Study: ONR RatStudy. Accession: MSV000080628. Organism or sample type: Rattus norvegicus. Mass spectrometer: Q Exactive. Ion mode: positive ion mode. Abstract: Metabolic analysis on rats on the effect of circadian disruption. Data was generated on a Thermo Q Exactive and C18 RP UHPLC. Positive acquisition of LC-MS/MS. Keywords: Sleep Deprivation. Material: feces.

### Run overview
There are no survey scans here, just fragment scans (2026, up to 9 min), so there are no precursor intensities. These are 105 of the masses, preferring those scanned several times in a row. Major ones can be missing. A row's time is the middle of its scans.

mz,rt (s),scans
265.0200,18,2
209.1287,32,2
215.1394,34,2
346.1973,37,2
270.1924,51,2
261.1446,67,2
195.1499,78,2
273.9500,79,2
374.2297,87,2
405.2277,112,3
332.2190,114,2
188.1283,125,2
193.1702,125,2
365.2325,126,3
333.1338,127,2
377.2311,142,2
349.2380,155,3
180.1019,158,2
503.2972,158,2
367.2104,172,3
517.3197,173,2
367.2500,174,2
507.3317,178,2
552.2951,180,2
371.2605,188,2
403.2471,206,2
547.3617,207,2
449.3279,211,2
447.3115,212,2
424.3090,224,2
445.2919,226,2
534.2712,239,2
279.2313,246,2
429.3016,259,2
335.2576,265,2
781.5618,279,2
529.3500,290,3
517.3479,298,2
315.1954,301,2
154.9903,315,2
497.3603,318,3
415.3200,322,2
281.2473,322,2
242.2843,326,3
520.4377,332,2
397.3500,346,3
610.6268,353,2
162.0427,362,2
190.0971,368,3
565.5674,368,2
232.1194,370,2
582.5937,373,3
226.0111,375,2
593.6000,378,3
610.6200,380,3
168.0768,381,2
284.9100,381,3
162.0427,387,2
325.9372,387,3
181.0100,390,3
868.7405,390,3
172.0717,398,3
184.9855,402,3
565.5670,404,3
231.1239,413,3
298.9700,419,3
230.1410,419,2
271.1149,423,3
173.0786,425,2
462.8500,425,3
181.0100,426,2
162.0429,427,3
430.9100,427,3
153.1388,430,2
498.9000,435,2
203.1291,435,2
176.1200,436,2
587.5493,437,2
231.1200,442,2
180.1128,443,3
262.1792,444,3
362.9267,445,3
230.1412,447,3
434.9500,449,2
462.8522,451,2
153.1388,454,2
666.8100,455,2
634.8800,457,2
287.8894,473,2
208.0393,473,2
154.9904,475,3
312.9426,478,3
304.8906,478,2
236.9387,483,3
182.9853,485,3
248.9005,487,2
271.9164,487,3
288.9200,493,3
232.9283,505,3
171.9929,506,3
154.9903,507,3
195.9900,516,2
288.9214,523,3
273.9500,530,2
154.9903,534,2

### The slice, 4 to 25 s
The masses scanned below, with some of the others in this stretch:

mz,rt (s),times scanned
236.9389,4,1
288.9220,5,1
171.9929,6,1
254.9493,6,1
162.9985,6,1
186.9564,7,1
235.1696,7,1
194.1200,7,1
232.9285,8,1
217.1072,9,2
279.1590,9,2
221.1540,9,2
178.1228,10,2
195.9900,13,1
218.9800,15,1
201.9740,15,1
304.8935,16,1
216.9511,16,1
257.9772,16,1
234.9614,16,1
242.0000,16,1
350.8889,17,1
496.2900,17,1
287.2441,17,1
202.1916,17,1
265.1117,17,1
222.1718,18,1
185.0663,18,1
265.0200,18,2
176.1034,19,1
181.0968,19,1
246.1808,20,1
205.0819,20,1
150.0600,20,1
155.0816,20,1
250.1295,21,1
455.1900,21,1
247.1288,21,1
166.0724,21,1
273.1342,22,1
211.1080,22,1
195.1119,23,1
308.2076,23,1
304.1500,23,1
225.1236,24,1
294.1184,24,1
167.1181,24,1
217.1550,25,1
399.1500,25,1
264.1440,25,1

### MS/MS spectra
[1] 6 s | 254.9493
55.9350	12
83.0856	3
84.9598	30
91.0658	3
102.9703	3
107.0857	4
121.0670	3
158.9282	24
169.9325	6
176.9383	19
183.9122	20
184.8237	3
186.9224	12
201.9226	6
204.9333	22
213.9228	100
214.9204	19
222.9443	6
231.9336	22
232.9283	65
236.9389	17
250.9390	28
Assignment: Reads as inorganic or metal-containing ion. Confidence 0.80.

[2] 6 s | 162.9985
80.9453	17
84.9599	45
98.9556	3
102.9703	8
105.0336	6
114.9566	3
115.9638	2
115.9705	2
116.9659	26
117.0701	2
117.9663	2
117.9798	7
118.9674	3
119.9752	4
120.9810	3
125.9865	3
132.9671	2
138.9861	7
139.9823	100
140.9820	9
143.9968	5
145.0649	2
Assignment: Reads as inorganic or metal-containing ion. Confidence 0.80.

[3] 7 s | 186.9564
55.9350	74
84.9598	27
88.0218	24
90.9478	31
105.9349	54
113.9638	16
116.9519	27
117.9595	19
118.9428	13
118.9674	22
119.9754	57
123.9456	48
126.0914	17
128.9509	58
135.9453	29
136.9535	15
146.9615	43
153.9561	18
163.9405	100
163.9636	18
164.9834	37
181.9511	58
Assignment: Reads as inorganic or metal-containing ion. Confidence 0.80.

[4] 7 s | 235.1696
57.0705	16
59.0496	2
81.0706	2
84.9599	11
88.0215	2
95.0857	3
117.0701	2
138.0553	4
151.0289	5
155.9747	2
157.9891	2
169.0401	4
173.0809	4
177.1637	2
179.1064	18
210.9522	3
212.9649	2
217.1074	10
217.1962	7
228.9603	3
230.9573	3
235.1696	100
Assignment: [M+H]+ of C15H22O2; best candidate, uncertain: 3,5-Ditert-butyl-4-hydroxybenzaldehyde, CC(C)(C)c1cc(C=O)cc(C(C)(C)C)c1O.

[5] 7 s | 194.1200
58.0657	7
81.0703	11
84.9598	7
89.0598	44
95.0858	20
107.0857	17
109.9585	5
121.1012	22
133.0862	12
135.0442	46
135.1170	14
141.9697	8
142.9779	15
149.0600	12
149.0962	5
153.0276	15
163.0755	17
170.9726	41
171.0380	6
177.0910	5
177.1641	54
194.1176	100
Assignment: Ion C11H16NO2+, likely [M+H]+ of C11H15NO2; structure open. Confidence 0.84.
Peak formulas, by exact mass:
  194.1176 = C11H16NO2+ (precursor)
  177.0910 = C11H13O2+ loss of NH3
  163.0755 = C10H11O2+ loss of CH5N
  149.0962 = C10H13O+ loss of CH3NO
  149.0600 = C9H9O2+ loss of C2H7N
  135.1170 = C10H15+ loss of CHNO2
  135.0442 = C8H7O2+ loss of C3H9N
  121.1012 = C9H13+ loss of C2H3NO2
  107.0857 = C8H11+ loss of C3H5NO2
  95.0858 = C7H11+ loss of C4H5NO2
  81.0703 = C6H9+
  58.0657 = C3H8N+

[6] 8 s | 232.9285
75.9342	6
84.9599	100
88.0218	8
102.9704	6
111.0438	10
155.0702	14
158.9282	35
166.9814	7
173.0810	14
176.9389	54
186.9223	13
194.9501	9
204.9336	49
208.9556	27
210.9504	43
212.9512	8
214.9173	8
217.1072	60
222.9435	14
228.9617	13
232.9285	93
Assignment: Reads as inorganic or metal-containing ion. Confidence 0.80.

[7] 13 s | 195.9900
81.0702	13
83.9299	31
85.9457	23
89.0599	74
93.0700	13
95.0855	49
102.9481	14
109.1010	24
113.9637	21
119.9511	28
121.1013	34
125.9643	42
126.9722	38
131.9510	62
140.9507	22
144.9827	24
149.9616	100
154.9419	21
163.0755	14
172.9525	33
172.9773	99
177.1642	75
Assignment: Reads as inorganic or metal-containing ion. Confidence 0.80.

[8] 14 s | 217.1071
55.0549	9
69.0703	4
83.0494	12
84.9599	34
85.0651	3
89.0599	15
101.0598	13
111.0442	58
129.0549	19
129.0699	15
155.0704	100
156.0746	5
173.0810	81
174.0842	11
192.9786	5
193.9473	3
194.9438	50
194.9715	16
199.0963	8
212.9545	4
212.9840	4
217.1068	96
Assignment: Tentatively Lactone G (AA-DEG), O=C1CCCCC(=O)OCCOCCO1 or a related isomer (C10H16O5, [M+H]+). Confidence 0.58.
Peak formulas, by exact mass:
  217.1068 = C10H17O5+ (precursor)
  199.0963 = C10H15O4+ loss of H2O
  173.0810 = C8H13O4+ loss of C2H4O
  155.0704 = C8H11O3+ loss of C2H6O2
  129.0549 = C6H9O3+ loss of C4H8O2
  111.0442 = C6H7O2+
  101.0598 = C5H9O2+
  89.0599 = C4H9O2+
  83.0494 = C5H7O+
  69.0703 = C5H9+
  55.0549 = C4H7+
Candidates for C10H16O5 [M+H]+, with the chance of each:
  0.37 Lactone G (AA-DEG), O=C1CCCCC(=O)OCCOCCO1
  0.63 not listed

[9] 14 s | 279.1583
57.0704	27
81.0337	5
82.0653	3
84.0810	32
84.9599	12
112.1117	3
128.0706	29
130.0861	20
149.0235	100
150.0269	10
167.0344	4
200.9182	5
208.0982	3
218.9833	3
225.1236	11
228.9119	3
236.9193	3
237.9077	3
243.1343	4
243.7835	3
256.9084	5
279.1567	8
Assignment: Fragments with one fitting formula: 84.0810 C5H10N+, 57.0704 C4H9+. Commonly read as 84.0810 (lysine or pipecolate immonium), though other structures fit. No formula scored well. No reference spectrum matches.

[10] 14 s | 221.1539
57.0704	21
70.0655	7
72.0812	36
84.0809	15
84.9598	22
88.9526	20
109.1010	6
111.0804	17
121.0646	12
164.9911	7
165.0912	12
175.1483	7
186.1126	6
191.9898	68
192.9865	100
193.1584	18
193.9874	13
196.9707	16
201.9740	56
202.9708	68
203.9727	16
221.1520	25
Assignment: Precursor loses CO to 193.1584, C4H8 to 165.0912. Fragments with one fitting formula: 109.1010 C8H13+, 84.0809 C5H10N+, 72.0812 C4H10N+, 70.0655 C4H8N+, 57.0704 C4H9+. No formula scored well. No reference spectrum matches.

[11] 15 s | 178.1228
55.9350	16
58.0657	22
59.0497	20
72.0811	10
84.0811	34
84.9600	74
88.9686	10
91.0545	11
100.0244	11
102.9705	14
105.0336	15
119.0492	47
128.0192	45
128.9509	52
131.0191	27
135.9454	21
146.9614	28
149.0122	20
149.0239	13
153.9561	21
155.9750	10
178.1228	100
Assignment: Ion C11H16NO+, likely [M+H]+ of C11H15NO; structure open. Some main peaks are unassigned, so the spectrum may be mixed.

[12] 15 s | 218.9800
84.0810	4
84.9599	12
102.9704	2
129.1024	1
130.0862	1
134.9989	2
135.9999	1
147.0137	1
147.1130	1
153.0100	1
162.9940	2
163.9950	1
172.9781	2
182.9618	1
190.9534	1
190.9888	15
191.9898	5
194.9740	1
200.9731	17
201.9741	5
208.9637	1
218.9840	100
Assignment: Reads as inorganic or metal-containing ion. This scan alone may not settle the call. Confidence 0.78.

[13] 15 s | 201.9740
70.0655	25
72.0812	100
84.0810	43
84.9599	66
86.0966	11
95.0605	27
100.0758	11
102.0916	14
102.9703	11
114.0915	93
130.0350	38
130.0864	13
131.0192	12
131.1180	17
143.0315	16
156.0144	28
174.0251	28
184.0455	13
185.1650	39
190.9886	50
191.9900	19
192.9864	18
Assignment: No formula scored well. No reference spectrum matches.

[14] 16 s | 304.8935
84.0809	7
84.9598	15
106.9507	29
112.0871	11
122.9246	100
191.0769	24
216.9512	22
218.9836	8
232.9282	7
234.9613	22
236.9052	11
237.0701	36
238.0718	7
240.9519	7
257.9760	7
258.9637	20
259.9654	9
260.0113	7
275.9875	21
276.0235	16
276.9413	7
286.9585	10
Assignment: Reads as inorganic or metal-containing ion. This scan alone may not settle the call. Confidence 0.78.

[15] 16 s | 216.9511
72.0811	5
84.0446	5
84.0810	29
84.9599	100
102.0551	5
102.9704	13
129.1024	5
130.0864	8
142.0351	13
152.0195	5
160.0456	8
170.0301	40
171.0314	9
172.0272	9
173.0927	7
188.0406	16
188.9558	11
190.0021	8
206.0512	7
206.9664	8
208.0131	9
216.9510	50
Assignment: Precursor loses CO to 188.9558. No formula scored well. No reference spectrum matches.

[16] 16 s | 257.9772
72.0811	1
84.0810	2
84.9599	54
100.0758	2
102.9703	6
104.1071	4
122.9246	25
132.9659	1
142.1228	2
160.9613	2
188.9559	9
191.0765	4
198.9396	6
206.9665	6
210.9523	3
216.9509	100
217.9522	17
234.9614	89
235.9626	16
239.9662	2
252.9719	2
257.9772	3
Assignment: Reads as inorganic or metal-containing ion. Confidence 0.80.

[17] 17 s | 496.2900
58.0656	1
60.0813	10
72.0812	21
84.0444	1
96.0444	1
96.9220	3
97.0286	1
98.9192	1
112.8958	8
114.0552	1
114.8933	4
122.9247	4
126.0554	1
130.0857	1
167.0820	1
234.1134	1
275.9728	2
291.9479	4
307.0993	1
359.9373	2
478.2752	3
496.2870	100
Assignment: Fragments with one fitting formula: 72.0812 C4H10N+, 60.0813 C3H10N+, 58.0656 C3H8N+. No formula scored well. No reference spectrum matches.

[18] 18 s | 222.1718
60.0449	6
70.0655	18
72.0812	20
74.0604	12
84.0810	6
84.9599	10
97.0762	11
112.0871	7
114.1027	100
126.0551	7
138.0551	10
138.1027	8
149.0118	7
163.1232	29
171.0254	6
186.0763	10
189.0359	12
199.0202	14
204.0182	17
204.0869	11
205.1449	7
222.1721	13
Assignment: Tentative composition C11H20N5+. The call may need more than this one scan. Confidence 0.82.
Peak formulas, by exact mass:
  222.1721 = C11H20N5+ (precursor)
  205.1449 = C11H17N4+ loss of NH3
  163.1232 = C10H15N2+ loss of CH5N3
  138.1027 = C7H12N3+ loss of C4H8N2
  114.1027 = C5H12N3+
  112.0871 = C5H10N3+
  97.0762 = C5H9N2+
  84.0810 = C5H10N+
  72.0812 = C4H10N+
  70.0655 = C4H8N+

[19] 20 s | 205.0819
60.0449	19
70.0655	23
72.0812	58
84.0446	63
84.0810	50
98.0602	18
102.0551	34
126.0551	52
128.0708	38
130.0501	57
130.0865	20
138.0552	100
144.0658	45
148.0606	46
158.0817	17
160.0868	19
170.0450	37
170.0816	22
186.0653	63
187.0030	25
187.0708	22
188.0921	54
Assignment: Tentative composition C7H13N2O5+. Confidence 0.87.
Peak formulas, by exact mass:
  170.0450 = C7H8NO4+ loss of H2O + NH3
  148.0606 = C5H10NO4+ loss of C2H3NO
  144.0658 = C6H10NO3+ loss of CH3NO2
  130.0865 = C6H12NO2+ loss of CHNO3
  130.0501 = C5H8NO3+ loss of C2H5NO2
  128.0708 = C6H10NO2+ loss of CH3NO3
  126.0551 = C6H8NO2+ loss of CH5NO3
  102.0551 = C4H8NO2+
  98.0602 = C5H8NO+
  84.0810 = C5H10N+
  84.0446 = C4H6NO+
  72.0812 = C4H10N+
  70.0655 = C4H8N+
  60.0449 = C2H6NO+
Candidates for C7H12N2O5 [M+H]+, with the chance of each:
  0.39 glycyl-glutamate, NCC(=O)NC(CCC(=O)O)C(=O)O
  0.06 NC(CCC(=O)O)C(=O)NCC(=O)O
  0.55 not listed

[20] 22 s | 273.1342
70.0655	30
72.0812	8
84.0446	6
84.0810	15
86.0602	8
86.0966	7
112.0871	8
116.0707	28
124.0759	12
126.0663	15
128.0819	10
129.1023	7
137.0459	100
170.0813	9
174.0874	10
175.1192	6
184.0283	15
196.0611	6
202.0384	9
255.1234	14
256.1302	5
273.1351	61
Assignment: Precursor loses H2O to 255.1234. Fragments with one fitting formula: 116.0707 C5H10NO2+, 86.0966 C5H12N+, 86.0602 C4H8NO+, 84.0810 C5H10N+, 84.0446 C4H6NO+, 72.0812 C4H10N+, 70.0655 C4H8N+. Commonly read as 84.0810 (lysine or pipecolate immonium), 70.0655 (proline immonium), though other structures fit. Candidate ion formulas, none certain: C14H17N4O2+ 0.35. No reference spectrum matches.

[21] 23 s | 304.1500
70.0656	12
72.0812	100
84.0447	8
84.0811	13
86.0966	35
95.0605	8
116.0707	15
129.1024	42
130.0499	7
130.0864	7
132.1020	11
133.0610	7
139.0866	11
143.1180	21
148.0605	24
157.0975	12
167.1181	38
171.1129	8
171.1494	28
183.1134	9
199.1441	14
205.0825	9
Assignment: Tentatively Val-Gly-Glu, CC(C)C(N)C(=O)NCC(=O)NC(CCC(=O)O)C(=O)O or a related isomer (C12H21N3O6, [M+H]+). Confidence 0.52.
Peak formulas, by exact mass:
  205.0825 = C7H13N2O5+ loss of C5H9NO
  199.1441 = C10H19N2O2+
  183.1134 = C9H15N2O2+
  171.1494 = C9H19N2O+
  171.1129 = C8H15N2O2+
  167.1181 = C9H15N2O+
  157.0975 = C7H13N2O2+
  148.0605 = C5H10NO4+
  143.1180 = C7H15N2O+
  139.0866 = C7H11N2O+
  133.0610 = C4H9N2O3+
  132.1020 = C6H14NO2+
  130.0864 = C6H12NO2+
  130.0499 = C5H8NO3+
  129.1024 = C6H13N2O+
  116.0707 = C5H10NO2+
  95.0605 = C5H7N2+
  86.0966 = C5H12N+
  84.0811 = C5H10N+
  84.0447 = C4H6NO+
  72.0812 = C4H10N+
  70.0656 = C4H8N+
Candidates for C12H21N3O6 [M+H]+, with the chance of each:
  0.43 Val-Gly-Glu, CC(C)C(N)C(=O)NCC(=O)NC(CCC(=O)O)C(=O)O
  0.03 Gly-Val-Glu, CC(C)C(NC(=O)CN)C(=O)NC(CCC(=O)O)C(=O)O
  0.54 not listed

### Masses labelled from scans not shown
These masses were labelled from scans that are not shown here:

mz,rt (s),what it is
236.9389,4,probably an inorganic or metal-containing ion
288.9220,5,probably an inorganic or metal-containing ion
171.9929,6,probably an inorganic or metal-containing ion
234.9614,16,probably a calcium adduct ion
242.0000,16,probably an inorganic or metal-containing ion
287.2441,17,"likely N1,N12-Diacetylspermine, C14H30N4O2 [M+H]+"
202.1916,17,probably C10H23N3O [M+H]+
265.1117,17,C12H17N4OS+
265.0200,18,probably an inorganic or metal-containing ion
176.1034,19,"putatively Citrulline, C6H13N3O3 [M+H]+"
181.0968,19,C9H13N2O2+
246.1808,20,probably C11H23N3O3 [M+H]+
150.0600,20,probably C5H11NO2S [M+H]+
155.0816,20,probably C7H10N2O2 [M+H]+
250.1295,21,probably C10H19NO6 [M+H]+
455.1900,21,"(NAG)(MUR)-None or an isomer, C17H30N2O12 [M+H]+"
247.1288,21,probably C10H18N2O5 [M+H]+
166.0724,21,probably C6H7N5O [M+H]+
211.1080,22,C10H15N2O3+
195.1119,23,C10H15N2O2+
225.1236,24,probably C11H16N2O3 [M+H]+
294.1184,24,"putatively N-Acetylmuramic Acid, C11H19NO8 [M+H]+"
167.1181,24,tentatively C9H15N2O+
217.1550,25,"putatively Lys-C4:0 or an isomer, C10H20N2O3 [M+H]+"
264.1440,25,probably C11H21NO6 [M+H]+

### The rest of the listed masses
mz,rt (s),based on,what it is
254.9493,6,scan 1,probably an inorganic or metal-containing ion
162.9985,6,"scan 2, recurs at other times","probably an inorganic or metal-containing ion (perhaps background, or a peak's tail)"
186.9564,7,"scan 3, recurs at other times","probably an inorganic or metal-containing ion (perhaps background, or a peak's tail)"
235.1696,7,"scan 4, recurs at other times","tentatively 3,5-Ditert-butyl-4-hydroxybenzaldehyde, C15H22O2 [M+H]+, usually a lab contaminant (perhaps background, or a peak's tail)"
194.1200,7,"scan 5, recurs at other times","probably C11H15NO2 [M+H]+ (perhaps background, or a peak's tail)"
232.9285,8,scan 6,probably an inorganic or metal-containing ion
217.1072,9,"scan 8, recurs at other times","tentatively Lactone G (AA-DEG) or an isomer, C10H16O5 [M+H]+, usually a lab contaminant (perhaps background, or a peak's tail)"
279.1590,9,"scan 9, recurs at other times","no label (perhaps background, or a peak's tail)"
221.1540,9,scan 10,no label
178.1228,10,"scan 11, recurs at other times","probably C11H15NO [M+H]+ (the spectrum may be mixed) (perhaps background, or a peak's tail)"
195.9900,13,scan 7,probably an inorganic or metal-containing ion
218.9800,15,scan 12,probably an inorganic or metal-containing ion
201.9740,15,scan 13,no label
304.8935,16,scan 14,probably an inorganic or metal-containing ion
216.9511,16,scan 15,no label
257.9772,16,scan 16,probably an inorganic or metal-containing ion
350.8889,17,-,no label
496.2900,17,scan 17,no label
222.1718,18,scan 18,tentatively C11H20N5+
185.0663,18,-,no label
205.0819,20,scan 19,tentatively C7H13N2O5+
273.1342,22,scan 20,no label
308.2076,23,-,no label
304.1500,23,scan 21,"tentatively Val-Gly-Glu or an isomer, C12H21N3O6 [M+H]+"
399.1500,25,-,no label